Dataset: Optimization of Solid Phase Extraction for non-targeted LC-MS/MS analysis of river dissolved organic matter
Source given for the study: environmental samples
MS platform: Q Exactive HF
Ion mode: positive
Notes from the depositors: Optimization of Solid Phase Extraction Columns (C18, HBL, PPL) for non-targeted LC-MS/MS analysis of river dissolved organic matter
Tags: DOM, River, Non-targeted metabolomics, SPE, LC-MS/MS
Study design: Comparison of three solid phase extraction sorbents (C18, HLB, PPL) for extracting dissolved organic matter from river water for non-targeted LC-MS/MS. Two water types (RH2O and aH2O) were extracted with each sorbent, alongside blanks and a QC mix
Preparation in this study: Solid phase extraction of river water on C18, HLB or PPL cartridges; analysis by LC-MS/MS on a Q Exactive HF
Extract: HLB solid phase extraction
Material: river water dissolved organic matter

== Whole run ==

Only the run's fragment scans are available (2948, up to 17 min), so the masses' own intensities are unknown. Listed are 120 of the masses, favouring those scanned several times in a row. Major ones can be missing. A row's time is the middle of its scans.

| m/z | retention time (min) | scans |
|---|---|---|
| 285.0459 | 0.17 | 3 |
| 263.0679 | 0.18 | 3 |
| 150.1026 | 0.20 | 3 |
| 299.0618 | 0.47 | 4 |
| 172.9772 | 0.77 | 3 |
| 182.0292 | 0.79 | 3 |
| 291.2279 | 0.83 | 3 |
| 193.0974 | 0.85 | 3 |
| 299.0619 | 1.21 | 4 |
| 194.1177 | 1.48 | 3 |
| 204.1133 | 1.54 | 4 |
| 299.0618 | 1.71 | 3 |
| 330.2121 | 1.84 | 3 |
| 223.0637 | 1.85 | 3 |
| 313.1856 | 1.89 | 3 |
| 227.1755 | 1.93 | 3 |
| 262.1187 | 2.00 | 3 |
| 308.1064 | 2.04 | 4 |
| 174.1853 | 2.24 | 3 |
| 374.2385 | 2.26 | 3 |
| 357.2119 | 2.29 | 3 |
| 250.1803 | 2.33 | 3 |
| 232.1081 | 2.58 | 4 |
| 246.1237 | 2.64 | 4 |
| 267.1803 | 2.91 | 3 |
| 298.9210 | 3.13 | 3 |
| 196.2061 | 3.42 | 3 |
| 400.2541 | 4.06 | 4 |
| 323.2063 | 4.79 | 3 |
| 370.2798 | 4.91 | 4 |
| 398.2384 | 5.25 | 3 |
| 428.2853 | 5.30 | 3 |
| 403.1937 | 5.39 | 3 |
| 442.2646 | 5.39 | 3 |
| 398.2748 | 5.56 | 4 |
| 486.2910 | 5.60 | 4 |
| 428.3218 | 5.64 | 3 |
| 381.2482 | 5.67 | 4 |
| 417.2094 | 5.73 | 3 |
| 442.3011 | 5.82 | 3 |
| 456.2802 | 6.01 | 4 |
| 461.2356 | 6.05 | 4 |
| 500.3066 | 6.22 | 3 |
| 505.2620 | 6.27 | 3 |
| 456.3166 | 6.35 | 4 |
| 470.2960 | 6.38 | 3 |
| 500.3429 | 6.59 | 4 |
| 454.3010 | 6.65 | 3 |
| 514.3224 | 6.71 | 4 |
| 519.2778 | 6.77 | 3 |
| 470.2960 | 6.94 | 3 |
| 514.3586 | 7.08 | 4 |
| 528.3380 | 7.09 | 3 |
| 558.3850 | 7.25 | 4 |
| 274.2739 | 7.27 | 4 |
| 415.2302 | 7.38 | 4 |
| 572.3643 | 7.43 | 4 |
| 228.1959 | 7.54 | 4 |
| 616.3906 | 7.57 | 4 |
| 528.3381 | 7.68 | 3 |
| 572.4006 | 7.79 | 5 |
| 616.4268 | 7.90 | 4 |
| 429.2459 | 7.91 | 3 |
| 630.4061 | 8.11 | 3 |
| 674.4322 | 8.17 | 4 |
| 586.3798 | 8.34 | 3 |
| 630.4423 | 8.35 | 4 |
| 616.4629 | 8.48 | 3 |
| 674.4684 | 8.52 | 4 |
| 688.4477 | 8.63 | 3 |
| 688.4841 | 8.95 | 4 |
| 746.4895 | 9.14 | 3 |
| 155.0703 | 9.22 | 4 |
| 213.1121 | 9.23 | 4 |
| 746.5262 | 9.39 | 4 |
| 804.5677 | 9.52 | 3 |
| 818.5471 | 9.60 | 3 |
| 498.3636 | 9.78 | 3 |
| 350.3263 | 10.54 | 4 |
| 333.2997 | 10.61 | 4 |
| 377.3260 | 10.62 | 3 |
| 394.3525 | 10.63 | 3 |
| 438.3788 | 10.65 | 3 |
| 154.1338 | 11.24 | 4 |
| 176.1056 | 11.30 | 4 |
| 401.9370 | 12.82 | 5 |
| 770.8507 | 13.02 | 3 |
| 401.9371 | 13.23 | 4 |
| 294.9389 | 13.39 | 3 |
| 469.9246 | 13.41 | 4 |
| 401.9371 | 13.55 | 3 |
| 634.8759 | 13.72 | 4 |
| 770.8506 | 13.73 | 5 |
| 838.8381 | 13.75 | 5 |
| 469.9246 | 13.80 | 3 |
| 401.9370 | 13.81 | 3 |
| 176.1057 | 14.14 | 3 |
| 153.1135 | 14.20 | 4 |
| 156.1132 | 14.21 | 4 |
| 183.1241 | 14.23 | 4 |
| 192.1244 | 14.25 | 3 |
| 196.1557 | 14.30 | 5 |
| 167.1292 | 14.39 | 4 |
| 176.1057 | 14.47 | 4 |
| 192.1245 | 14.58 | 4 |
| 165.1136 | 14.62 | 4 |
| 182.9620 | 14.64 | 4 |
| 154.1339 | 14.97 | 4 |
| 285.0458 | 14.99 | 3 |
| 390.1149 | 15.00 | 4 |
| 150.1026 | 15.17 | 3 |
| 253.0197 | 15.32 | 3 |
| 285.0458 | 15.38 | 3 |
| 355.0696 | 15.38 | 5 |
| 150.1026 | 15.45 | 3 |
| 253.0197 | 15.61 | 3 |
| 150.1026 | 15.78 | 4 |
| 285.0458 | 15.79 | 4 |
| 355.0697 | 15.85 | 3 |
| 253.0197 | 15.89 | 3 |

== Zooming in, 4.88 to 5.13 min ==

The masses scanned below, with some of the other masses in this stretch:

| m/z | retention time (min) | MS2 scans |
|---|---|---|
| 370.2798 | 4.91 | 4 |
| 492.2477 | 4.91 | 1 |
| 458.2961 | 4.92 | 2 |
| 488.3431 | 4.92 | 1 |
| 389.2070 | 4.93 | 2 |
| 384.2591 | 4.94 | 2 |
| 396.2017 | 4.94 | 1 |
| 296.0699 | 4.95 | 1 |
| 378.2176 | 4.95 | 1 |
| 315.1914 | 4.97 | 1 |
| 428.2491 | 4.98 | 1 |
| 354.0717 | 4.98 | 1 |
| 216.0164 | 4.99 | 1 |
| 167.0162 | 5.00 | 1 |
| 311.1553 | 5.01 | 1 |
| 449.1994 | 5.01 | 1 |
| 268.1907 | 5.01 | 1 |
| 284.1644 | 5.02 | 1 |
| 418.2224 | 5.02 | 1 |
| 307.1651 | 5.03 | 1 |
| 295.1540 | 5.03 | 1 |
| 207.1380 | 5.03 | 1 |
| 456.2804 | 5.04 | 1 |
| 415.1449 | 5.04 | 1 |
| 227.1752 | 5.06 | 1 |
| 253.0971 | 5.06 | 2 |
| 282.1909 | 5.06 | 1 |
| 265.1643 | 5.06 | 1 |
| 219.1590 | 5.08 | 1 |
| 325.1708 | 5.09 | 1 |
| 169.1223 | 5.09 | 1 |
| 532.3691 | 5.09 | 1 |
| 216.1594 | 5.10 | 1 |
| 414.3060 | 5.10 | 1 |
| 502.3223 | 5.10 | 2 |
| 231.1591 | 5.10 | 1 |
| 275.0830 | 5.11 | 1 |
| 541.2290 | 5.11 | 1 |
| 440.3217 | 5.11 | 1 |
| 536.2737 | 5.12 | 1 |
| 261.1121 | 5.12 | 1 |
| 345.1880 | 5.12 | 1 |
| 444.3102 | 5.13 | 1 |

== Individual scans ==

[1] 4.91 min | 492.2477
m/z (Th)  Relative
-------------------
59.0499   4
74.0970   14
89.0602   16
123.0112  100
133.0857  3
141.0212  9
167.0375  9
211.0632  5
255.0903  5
Tentative composition C19H42NO11S+. Confidence 0.66.
Peak assignments: m/z 59.0499 C3H7O+; m/z 89.0602 C4H9O2+; m/z 123.0112 C3H7O3S+; m/z 167.0375 C5H11O4S+; m/z 255.0903 C9H19O6S+
Possible structures for C19H38O11S [M+NH4]+ (probability): CC(C)(C)OC(=O)COCCOCCOCCOCCOCCOCCOS(C)(=O)=O (in silico): 20%; not listed: 80%

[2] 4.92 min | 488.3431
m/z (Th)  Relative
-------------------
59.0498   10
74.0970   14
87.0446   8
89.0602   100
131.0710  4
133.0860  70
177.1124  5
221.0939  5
Ion C22H50NO10+, likely [M+NH4]+ of C22H46O10; structure open. Confidence 0.89. Class: Organooxygen compounds.
Peak assignments: m/z 59.0498 C3H7O+; m/z 87.0446 C4H7O2+; m/z 89.0602 C4H9O2+; m/z 131.0710 C6H11O3+; m/z 133.0860 C6H13O3+; m/z 177.1124 C8H17O4+
Possible structures for C22H46O10 [M+NH4]+ (probability): CC(C)(C)OCCOCCOCCOCCOCCOCCOCCOCCOCCO: 34%; CCCCOCCOCCOCCOCCOCCOCCOCCOCCOCCO: 13%; CCC(C)OCCOCCOCCOCCOCCOCCOCCOCCOCCO: 7%; CC(C)COCCOCCOCCOCCOCCOCCOCCOCCOCCO: 3%; not listed: 43%

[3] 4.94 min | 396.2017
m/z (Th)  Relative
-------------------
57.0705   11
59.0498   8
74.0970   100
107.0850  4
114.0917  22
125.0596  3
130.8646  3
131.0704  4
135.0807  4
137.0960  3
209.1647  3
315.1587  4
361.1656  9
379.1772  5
Tentative composition C20H30NO7+. Confidence 0.79.
Peak assignments: m/z 57.0705 C4H9+; m/z 59.0498 C3H7O+; m/z 74.0970 C4H12N+; m/z 114.0917 C6H12NO+; m/z 131.0704 C6H11O3+; m/z 135.0807 C9H11O+; m/z 315.1587 C19H23O4+; m/z 361.1656 C20H25O6+ (loss of H2O + NH3)

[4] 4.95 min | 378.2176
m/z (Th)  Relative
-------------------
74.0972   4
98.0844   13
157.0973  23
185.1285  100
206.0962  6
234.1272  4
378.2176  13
Ion C23H28N3O2+, likely [M+H]+ of C23H27N3O2; structure open. Confidence 1.00.
Peak assignments: m/z 74.0972 C4H12N+; m/z 157.0973 C7H13N2O2+; m/z 185.1285 C9H17N2O2+ (loss of C14H11N); m/z 206.0962 C15H12N+ (loss of C8H16N2O2); m/z 378.2176 C23H28N3O2+ (precursor)
Possible structures for C23H27N3O2 [M+H]+ (probability): O=C(O)CN1CCN(CCCN2c3ccccc3C=Cc3ccccc32)CC1 (in silico): 22%; not listed: 78%

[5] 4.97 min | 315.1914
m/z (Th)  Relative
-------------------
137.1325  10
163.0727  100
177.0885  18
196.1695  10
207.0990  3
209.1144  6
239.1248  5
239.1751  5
Tentative composition C15H27N2O5+. This spectrum alone may not be enough to confirm it.

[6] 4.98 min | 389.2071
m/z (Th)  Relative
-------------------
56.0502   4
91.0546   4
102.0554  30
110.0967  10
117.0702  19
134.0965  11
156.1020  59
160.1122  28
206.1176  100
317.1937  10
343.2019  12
[M+H]+ of C21H28N2O5; probably CC(NC(CCc1ccccc1)C(=O)O)C(=O)N1C(C(=O)O)CC2CCCC21 or a near isomer. Confidence 0.72. Class: Carboxylic acids and derivatives.
Peak assignments: m/z 56.0502 C3H6N+; m/z 91.0546 C7H7+; m/z 102.0554 C4H8NO2+; m/z 110.0967 C7H12N+; m/z 117.0702 C9H9+; m/z 134.0965 C9H12N+; m/z 156.1020 C8H14NO2+; m/z 160.1122 C11H14N+; m/z 206.1176 C12H16NO2+ (loss of C9H13NO3); m/z 343.2019 C20H27N2O3+ (loss of CH2O2)

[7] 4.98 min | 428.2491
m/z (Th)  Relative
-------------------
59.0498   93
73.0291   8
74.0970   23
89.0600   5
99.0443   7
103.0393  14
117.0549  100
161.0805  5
Ion formula C18H38NO10+; adduct and structure open. Confidence 0.95.
Peak assignments: m/z 59.0498 C3H7O+; m/z 73.0291 C3H5O2+; m/z 89.0600 C4H9O2+; m/z 99.0443 C5H7O2+; m/z 103.0393 C4H7O3+; m/z 117.0549 C5H9O3+; m/z 161.0805 C7H13O4+

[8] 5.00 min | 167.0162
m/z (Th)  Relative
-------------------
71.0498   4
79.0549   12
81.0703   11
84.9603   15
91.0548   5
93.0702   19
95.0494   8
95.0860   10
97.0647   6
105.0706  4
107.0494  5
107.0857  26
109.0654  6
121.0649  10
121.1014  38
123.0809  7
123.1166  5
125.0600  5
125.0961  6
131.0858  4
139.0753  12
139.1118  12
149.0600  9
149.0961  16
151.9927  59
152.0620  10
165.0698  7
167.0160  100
Low-mass fragments fit 107.0494 C7H7O+, 95.0494 C6H7O+, 91.0548 C7H7+. Formula: undetermined. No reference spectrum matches.

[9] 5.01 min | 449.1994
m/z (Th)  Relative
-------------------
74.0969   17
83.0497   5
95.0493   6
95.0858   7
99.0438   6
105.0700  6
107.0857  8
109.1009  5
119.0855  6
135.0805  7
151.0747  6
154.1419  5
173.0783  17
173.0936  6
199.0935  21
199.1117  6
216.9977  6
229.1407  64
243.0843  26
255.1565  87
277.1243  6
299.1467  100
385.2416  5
Low-mass fragments fit 135.0805 C9H11O+, 119.0855 C9H11+, 107.0857 C8H11+, 105.0700 C8H9+, 99.0438 C5H7O2+, 95.0858 C7H11+, 95.0493 C6H7O+, 74.0969 C4H12N+. Formula: undetermined. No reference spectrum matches.

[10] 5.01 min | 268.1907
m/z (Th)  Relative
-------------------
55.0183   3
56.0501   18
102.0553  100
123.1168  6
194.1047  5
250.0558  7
Ion formula C15H26NO3+; adduct and structure open. Confidence 1.00. Class: Carboxylic acids and derivatives.
Peak assignments: m/z 56.0501 C3H6N+; m/z 102.0553 C4H8NO2+ (loss of C11H18O); m/z 123.1168 C9H15+ (loss of C6H11NO3)

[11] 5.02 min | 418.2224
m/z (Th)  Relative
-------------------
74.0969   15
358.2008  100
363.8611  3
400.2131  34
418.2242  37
Ion formula C23H32NO6+; adduct and structure open. Confidence 1.00.
Peak assignments: m/z 74.0969 C4H12N+; m/z 358.2008 C21H28NO4+ (loss of C2H4O2); m/z 400.2131 C23H30NO5+ (loss of H2O); m/z 418.2242 C23H32NO6+ (precursor)

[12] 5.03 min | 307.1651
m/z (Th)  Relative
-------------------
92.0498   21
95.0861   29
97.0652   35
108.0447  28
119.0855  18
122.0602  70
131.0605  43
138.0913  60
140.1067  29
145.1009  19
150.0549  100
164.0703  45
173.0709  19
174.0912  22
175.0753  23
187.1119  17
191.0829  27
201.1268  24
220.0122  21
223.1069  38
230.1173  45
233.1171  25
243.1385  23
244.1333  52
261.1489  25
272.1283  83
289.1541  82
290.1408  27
Ion formula C16H23N2O4+; adduct and structure open. Confidence 0.98.
Peak assignments: m/z 92.0498 C6H6N+; m/z 95.0861 C7H11+; m/z 97.0652 C6H9O+; m/z 108.0447 C6H6NO+ (loss of C10H17NO3); m/z 119.0855 C9H11+ (loss of C7H12N2O4); m/z 122.0602 C7H8NO+ (loss of C9H15NO3); m/z 131.0605 C8H7N2+ (loss of C8H16O4); m/z 138.0913 C8H12NO+ (loss of C8H11NO3); m/z 140.1067 C8H14NO+ (loss of C8H9NO3); m/z 145.1009 C11H13+ (loss of C5H10N2O4); m/z 150.0549 C8H8NO2+ (loss of C8H15NO2); m/z 164.0703 C9H10NO2+ (loss of C7H13NO2); m/z 173.0709 C10H9N2O+ (loss of C6H14O3); m/z 174.0912 C11H12NO+ (loss of C5H11NO3); m/z 175.0753 C11H11O2+ (loss of C5H12N2O2); m/z 187.1119 C13H15O+ (loss of C3H8N2O3); m/z 201.1268 C14H17O+ (loss of C2H6N2O3); m/z 230.1173 C14H16NO2+ (loss of C2H7NO2); m/z 233.1171 C14H17O3+ (loss of C2H6N2O); m/z 244.1333 C15H18NO2+ (loss of CH5NO2); m/z 272.1283 C16H18NO3+ (loss of H2O + NH3)

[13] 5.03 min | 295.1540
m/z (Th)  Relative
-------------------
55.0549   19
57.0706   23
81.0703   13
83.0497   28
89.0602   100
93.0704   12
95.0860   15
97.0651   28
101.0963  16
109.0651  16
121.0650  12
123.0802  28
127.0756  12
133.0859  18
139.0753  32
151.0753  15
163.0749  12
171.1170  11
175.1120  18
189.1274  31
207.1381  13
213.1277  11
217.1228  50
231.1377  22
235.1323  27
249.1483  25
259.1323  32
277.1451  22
Ion C16H23O5+, likely [M+H]+ of C16H22O5; structure open. Confidence 0.96.
Peak assignments: m/z 55.0549 C4H7+; m/z 57.0706 C4H9+; m/z 81.0703 C6H9+; m/z 83.0497 C5H7O+; m/z 89.0602 C4H9O2+; m/z 93.0704 C7H9+; m/z 95.0860 C7H11+; m/z 97.0651 C6H9O+ (loss of C10H14O4); m/z 101.0963 C6H13O+ (loss of C10H10O4); m/z 109.0651 C7H9O+ (loss of C9H14O4); m/z 121.0650 C8H9O+ (loss of C8H14O4); m/z 123.0802 C8H11O+ (loss of C8H12O4); m/z 127.0756 C7H11O2+ (loss of C9H12O3); m/z 133.0859 C6H13O3+ (loss of C10H10O2); m/z 139.0753 C8H11O2+ (loss of C8H12O3); m/z 151.0753 C9H11O2+ (loss of C7H12O3); m/z 163.0749 C10H11O2+ (loss of C6H12O3); m/z 171.1170 C13H15+ (loss of C3H8O5); m/z 175.1120 C12H15O+ (loss of C4H8O4); m/z 189.1274 C13H17O+ (loss of C3H6O4); m/z 207.1381 C13H19O2+ (loss of C3H4O3); m/z 213.1277 C15H17O+; m/z 217.1228 C14H17O2+ (loss of C2H6O3); m/z 231.1377 C15H19O2+ (loss of CH2O2 + H2O); m/z 249.1483 C15H21O3+ (loss of CH2O2)

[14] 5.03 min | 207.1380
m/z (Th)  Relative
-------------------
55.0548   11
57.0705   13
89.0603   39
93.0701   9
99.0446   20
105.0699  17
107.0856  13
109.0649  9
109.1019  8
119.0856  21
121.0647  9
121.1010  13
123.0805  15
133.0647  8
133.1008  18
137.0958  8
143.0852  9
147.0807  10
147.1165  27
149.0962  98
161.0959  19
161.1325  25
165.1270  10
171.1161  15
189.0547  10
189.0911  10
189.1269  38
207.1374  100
Ion formula C13H19O2+; adduct and structure open. Confidence 1.00.
Peak assignments: m/z 55.0548 C4H7+ (loss of C9H12O2); m/z 57.0705 C4H9+ (loss of C9H10O2); m/z 93.0701 C7H9+ (loss of C6H10O2); m/z 99.0446 C5H7O2+ (loss of C8H12); m/z 105.0699 C8H9+ (loss of C5H10O2); m/z 107.0856 C8H11+ (loss of C5H8O2); m/z 109.0649 C7H9O+ (loss of C6H10O); m/z 109.1019 C8H13+ (loss of C5H6O2); m/z 119.0856 C9H11+ (loss of C4H8O2); m/z 121.0647 C8H9O+ (loss of C5H10O); m/z 121.1010 C9H13+ (loss of C4H6O2); m/z 123.0805 C8H11O+ (loss of C5H8O); m/z 133.0647 C9H9O+ (loss of C4H10O); m/z 133.1008 C10H13+ (loss of C3H6O2); m/z 137.0958 C9H13O+ (loss of C4H6O); m/z 143.0852 C11H11+; m/z 147.0807 C10H11O+ (loss of C3H8O); m/z 147.1165 C11H15+ (loss of C2H4O2); m/z 149.0962 C10H13O+ (loss of C3H6O); m/z 161.0959 C11H13O+ (loss of C2H6O); m/z 161.1325 C12H17+ (loss of CH2O2); m/z 165.1270 C11H17O+ (loss of C2H2O); m/z 171.1161 C13H15+ (loss of 2 H2O); m/z 189.1269 C13H17O+ (loss of H2O); m/z 207.1374 C13H19O2+ (precursor)
Possible structures for C13H18O2 [M+H]+ (probability): 3,5,5-trimethyl-4-[(E)-3-oxobut-1-enyl]cyclohex-3-en-1-one, CC(=O)C=CC1=C(C)CC(=O)CC1(C)C: 6%; 4-Oxo-b-ionone, CC(=O)C=CC1=C(C)C(=O)CCC1(C)C: 4%; not listed: 90%

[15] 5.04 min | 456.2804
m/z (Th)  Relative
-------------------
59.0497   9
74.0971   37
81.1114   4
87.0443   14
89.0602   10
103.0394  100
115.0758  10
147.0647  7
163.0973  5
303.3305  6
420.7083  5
Tentative composition C20H42NO10+. Confidence 0.78. Class: Carboxylic acids and derivatives.
Peak assignments: m/z 59.0497 C3H7O+; m/z 87.0443 C4H7O2+; m/z 89.0602 C4H9O2+; m/z 103.0394 C4H7O3+; m/z 115.0758 C6H11O2+; m/z 147.0647 C6H11O4+; m/z 163.0973 C7H15O4+

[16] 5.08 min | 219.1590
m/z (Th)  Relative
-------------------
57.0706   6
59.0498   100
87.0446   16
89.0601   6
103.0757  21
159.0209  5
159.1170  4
Ion formula C11H23O4+; adduct and structure open. Confidence 1.00.
Peak assignments: m/z 57.0706 C4H9+ (loss of C7H14O4); m/z 59.0498 C3H7O+ (loss of C8H16O3); m/z 87.0446 C4H7O2+ (loss of C7H16O2); m/z 89.0601 C4H9O2+ (loss of C7H14O2); m/z 103.0757 C5H11O2+ (loss of C6H12O2)

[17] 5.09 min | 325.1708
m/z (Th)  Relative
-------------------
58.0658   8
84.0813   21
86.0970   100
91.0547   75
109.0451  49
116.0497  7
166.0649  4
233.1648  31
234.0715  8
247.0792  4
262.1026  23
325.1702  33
Likely Citalopram, CN(C)CCCC1(c2ccc(F)cc2)OCc2cc(C#N)ccc21 (C20H21FN2O, [M+H]+). Confidence 0.87.
Peak assignments: m/z 58.0658 C3H8N+ dimethyliminium; m/z 84.0813 C5H10N+; m/z 86.0970 C5H12N+ (*CCCN(C)C); m/z 109.0451 C7H6F+ fluorobenzyl; m/z 116.0497 C8H6N+; m/z 262.1026 C18H13FN+; m/z 325.1702 C20H22FN2O+ (precursor)
Possible structures for C20H21FN2O [M+H]+ (probability): Citalopram, CN(C)CCCC1(c2ccc(F)cc2)OCc2cc(C#N)ccc21: 87%; not listed: 13%

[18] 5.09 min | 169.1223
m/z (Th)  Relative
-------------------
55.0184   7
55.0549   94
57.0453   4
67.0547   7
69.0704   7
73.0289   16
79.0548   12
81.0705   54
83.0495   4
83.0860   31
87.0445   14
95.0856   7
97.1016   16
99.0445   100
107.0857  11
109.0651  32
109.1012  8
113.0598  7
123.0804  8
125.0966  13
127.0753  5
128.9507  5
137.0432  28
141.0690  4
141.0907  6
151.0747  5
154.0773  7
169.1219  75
Ion formula C10H17O2+; adduct and structure open. May be an in-source fragment. Confidence 1.00.
Peak assignments: m/z 55.0184 C3H3O+ (loss of C7H14O); m/z 55.0549 C4H7+ (loss of C6H10O2); m/z 67.0547 C5H7+ (loss of C5H10O2); m/z 69.0704 C5H9+ (loss of C5H8O2); m/z 73.0289 C3H5O2+ (loss of C7H12); m/z 79.0548 C6H7+ (loss of C4H10O2); m/z 81.0705 C6H9+ (loss of C4H8O2); m/z 83.0495 C5H7O+ (loss of C5H10O); m/z 83.0860 C6H11+ (loss of C4H6O2); m/z 87.0445 C4H7O2+ (loss of C6H10); m/z 95.0856 C7H11+ (loss of C3H6O2); m/z 97.1016 C7H13+ (loss of C3H4O2); m/z 99.0445 C5H7O2+ (loss of C5H10); m/z 107.0857 C8H11+ (loss of C2H6O2); m/z 109.0651 C7H9O+ (loss of C3H8O); m/z 109.1012 C8H13+ (loss of C2H4O2); m/z 113.0598 C6H9O2+ (loss of C4H8); m/z 123.0804 C8H11O+ (loss of C2H6O); m/z 125.0966 C8H13O+ (loss of C2H4O); m/z 127.0753 C7H11O2+ (loss of C3H6); m/z 141.0907 C8H13O2+ (loss of C2H4); m/z 169.1219 C10H17O2+ (precursor)

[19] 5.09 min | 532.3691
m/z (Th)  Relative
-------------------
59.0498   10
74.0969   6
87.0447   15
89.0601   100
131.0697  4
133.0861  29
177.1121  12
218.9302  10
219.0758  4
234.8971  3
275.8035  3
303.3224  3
Ion C24H54NO11+, likely [M+NH4]+ of C24H50O11; structure open. Confidence 0.93. Class: Organooxygen compounds.
Peak assignments: m/z 59.0498 C3H7O+; m/z 87.0447 C4H7O2+; m/z 89.0601 C4H9O2+; m/z 131.0697 C6H11O3+; m/z 133.0861 C6H13O3+; m/z 177.1121 C8H17O4+
Possible structures for C24H50O11 [M+NH4]+ (probability): CC(CO)OCC(C)OCC(C)OCC(C)OCCOCCOCCOCCOCCOCCO (in silico): 8%; CCCCOCCOCCOCCOCCOCCOCCOCCOCCOCCOCCO: 8%; CCC(C)OCCOCCOCCOCCOCCOCCOCCOCCOCCOCCO: 4%; not listed: 80%

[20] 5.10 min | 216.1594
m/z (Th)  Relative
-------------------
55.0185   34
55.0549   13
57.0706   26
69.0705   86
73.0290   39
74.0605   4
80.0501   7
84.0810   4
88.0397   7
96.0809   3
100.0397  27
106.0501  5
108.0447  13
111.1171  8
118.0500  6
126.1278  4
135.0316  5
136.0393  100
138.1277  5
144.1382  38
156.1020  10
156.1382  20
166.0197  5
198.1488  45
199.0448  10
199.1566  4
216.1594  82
Ion formula C11H22NO3+; adduct and structure open. Confidence 0.98.
Peak assignments: m/z 55.0185 C3H3O+ (loss of C8H19NO2); m/z 55.0549 C4H7+ (loss of C7H15NO3); m/z 57.0706 C4H9+ (loss of C7H13NO3); m/z 69.0705 C5H9+ (loss of C6H13NO3); m/z 73.0290 C3H5O2+ (loss of C8H17NO); m/z 74.0605 C3H8NO+ (loss of C8H14O2); m/z 80.0501 C5H6N+; m/z 88.0397 C3H6NO2+ (loss of C8H16O); m/z 100.0397 C4H6NO2+ (loss of C7H16O); m/z 106.0501 C3H8NO3+ (loss of C8H14); m/z 108.0447 C6H6NO+; m/z 111.1171 C8H15+ (loss of C3H7NO3); m/z 118.0500 C4H8NO3+ (loss of C7H14); m/z 126.1278 C8H16N+ (loss of C3H6O3); m/z 138.1277 C9H16N+ (loss of C2H6O3); m/z 144.1382 C8H18NO+ (loss of C3H4O2); m/z 156.1020 C8H14NO2+ (loss of C3H8O); m/z 156.1382 C9H18NO+ (loss of C2H4O2); m/z 198.1488 C11H20NO2+ (loss of H2O); m/z 216.1594 C11H22NO3+ (precursor)

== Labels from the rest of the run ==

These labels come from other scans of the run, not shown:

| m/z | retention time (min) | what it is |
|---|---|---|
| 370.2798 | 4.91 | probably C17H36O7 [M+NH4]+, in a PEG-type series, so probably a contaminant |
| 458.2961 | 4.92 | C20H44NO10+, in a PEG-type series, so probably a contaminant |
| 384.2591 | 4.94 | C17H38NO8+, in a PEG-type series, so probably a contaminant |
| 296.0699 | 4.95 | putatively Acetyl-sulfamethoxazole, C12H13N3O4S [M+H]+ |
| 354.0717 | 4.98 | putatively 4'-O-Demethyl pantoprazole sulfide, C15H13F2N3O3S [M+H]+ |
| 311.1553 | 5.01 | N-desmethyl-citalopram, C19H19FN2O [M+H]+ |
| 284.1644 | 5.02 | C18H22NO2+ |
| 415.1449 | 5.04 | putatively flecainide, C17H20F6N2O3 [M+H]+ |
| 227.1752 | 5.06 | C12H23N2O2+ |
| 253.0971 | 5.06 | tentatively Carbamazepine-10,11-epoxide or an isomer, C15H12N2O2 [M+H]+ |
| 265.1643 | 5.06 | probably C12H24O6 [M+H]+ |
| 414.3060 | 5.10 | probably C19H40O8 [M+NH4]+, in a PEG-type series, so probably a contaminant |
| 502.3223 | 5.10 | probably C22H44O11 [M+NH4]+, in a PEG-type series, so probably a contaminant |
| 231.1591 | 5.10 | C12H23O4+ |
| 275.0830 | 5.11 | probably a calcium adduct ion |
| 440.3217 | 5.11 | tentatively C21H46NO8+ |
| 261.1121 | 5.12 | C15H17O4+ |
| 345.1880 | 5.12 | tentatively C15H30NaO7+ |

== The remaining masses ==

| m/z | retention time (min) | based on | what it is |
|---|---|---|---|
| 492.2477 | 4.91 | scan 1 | tentatively C19H42NO11S+ |
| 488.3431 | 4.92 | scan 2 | probably C22H46O10 [M+NH4]+, in a PEG-type series, so probably a contaminant |
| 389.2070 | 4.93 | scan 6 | likely CC(NC(CCc1ccccc1)C(=O)O)C(=O)N1C(C(=O)O)CC2CCCC21 or an isomer, C21H28N2O5 [M+H]+, often an added standard |
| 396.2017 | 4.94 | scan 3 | tentatively C20H30NO7+ |
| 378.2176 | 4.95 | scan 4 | probably C23H27N3O2 [M+H]+ |
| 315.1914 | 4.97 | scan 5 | tentatively C15H27N2O5+ |
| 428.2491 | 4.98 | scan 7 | C18H38NO10+ |
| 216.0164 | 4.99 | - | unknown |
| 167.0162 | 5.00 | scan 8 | unknown |
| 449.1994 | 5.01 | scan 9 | unknown |
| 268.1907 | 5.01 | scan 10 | C15H26NO3+ |
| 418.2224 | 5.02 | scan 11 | C23H32NO6+ |
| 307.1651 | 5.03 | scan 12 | C16H23N2O4+ |
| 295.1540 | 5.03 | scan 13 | probably C16H22O5 [M+H]+ |
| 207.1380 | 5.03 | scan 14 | C13H19O2+ |
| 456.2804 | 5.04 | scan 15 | tentatively C20H42NO10+ |
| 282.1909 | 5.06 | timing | probably [M+NH4]+ of the molecule that gives 265.1643 (C12H24O6) |
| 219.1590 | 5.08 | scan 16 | C11H23O4+ |
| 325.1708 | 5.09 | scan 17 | likely Citalopram, C20H21FN2O [M+H]+ |
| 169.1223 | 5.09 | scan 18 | C10H17O2+ |
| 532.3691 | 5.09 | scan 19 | probably C24H50O11 [M+NH4]+, in a PEG-type series, so probably a contaminant |
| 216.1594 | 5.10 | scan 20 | C11H22NO3+ |
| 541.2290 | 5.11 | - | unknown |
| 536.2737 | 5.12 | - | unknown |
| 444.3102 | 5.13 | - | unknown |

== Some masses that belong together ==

- At 5.06 min, 2 masses probably come from one molecule, C12H24O6: 265.1643 [M+H]+ and 282.1909 [M+NH4]+.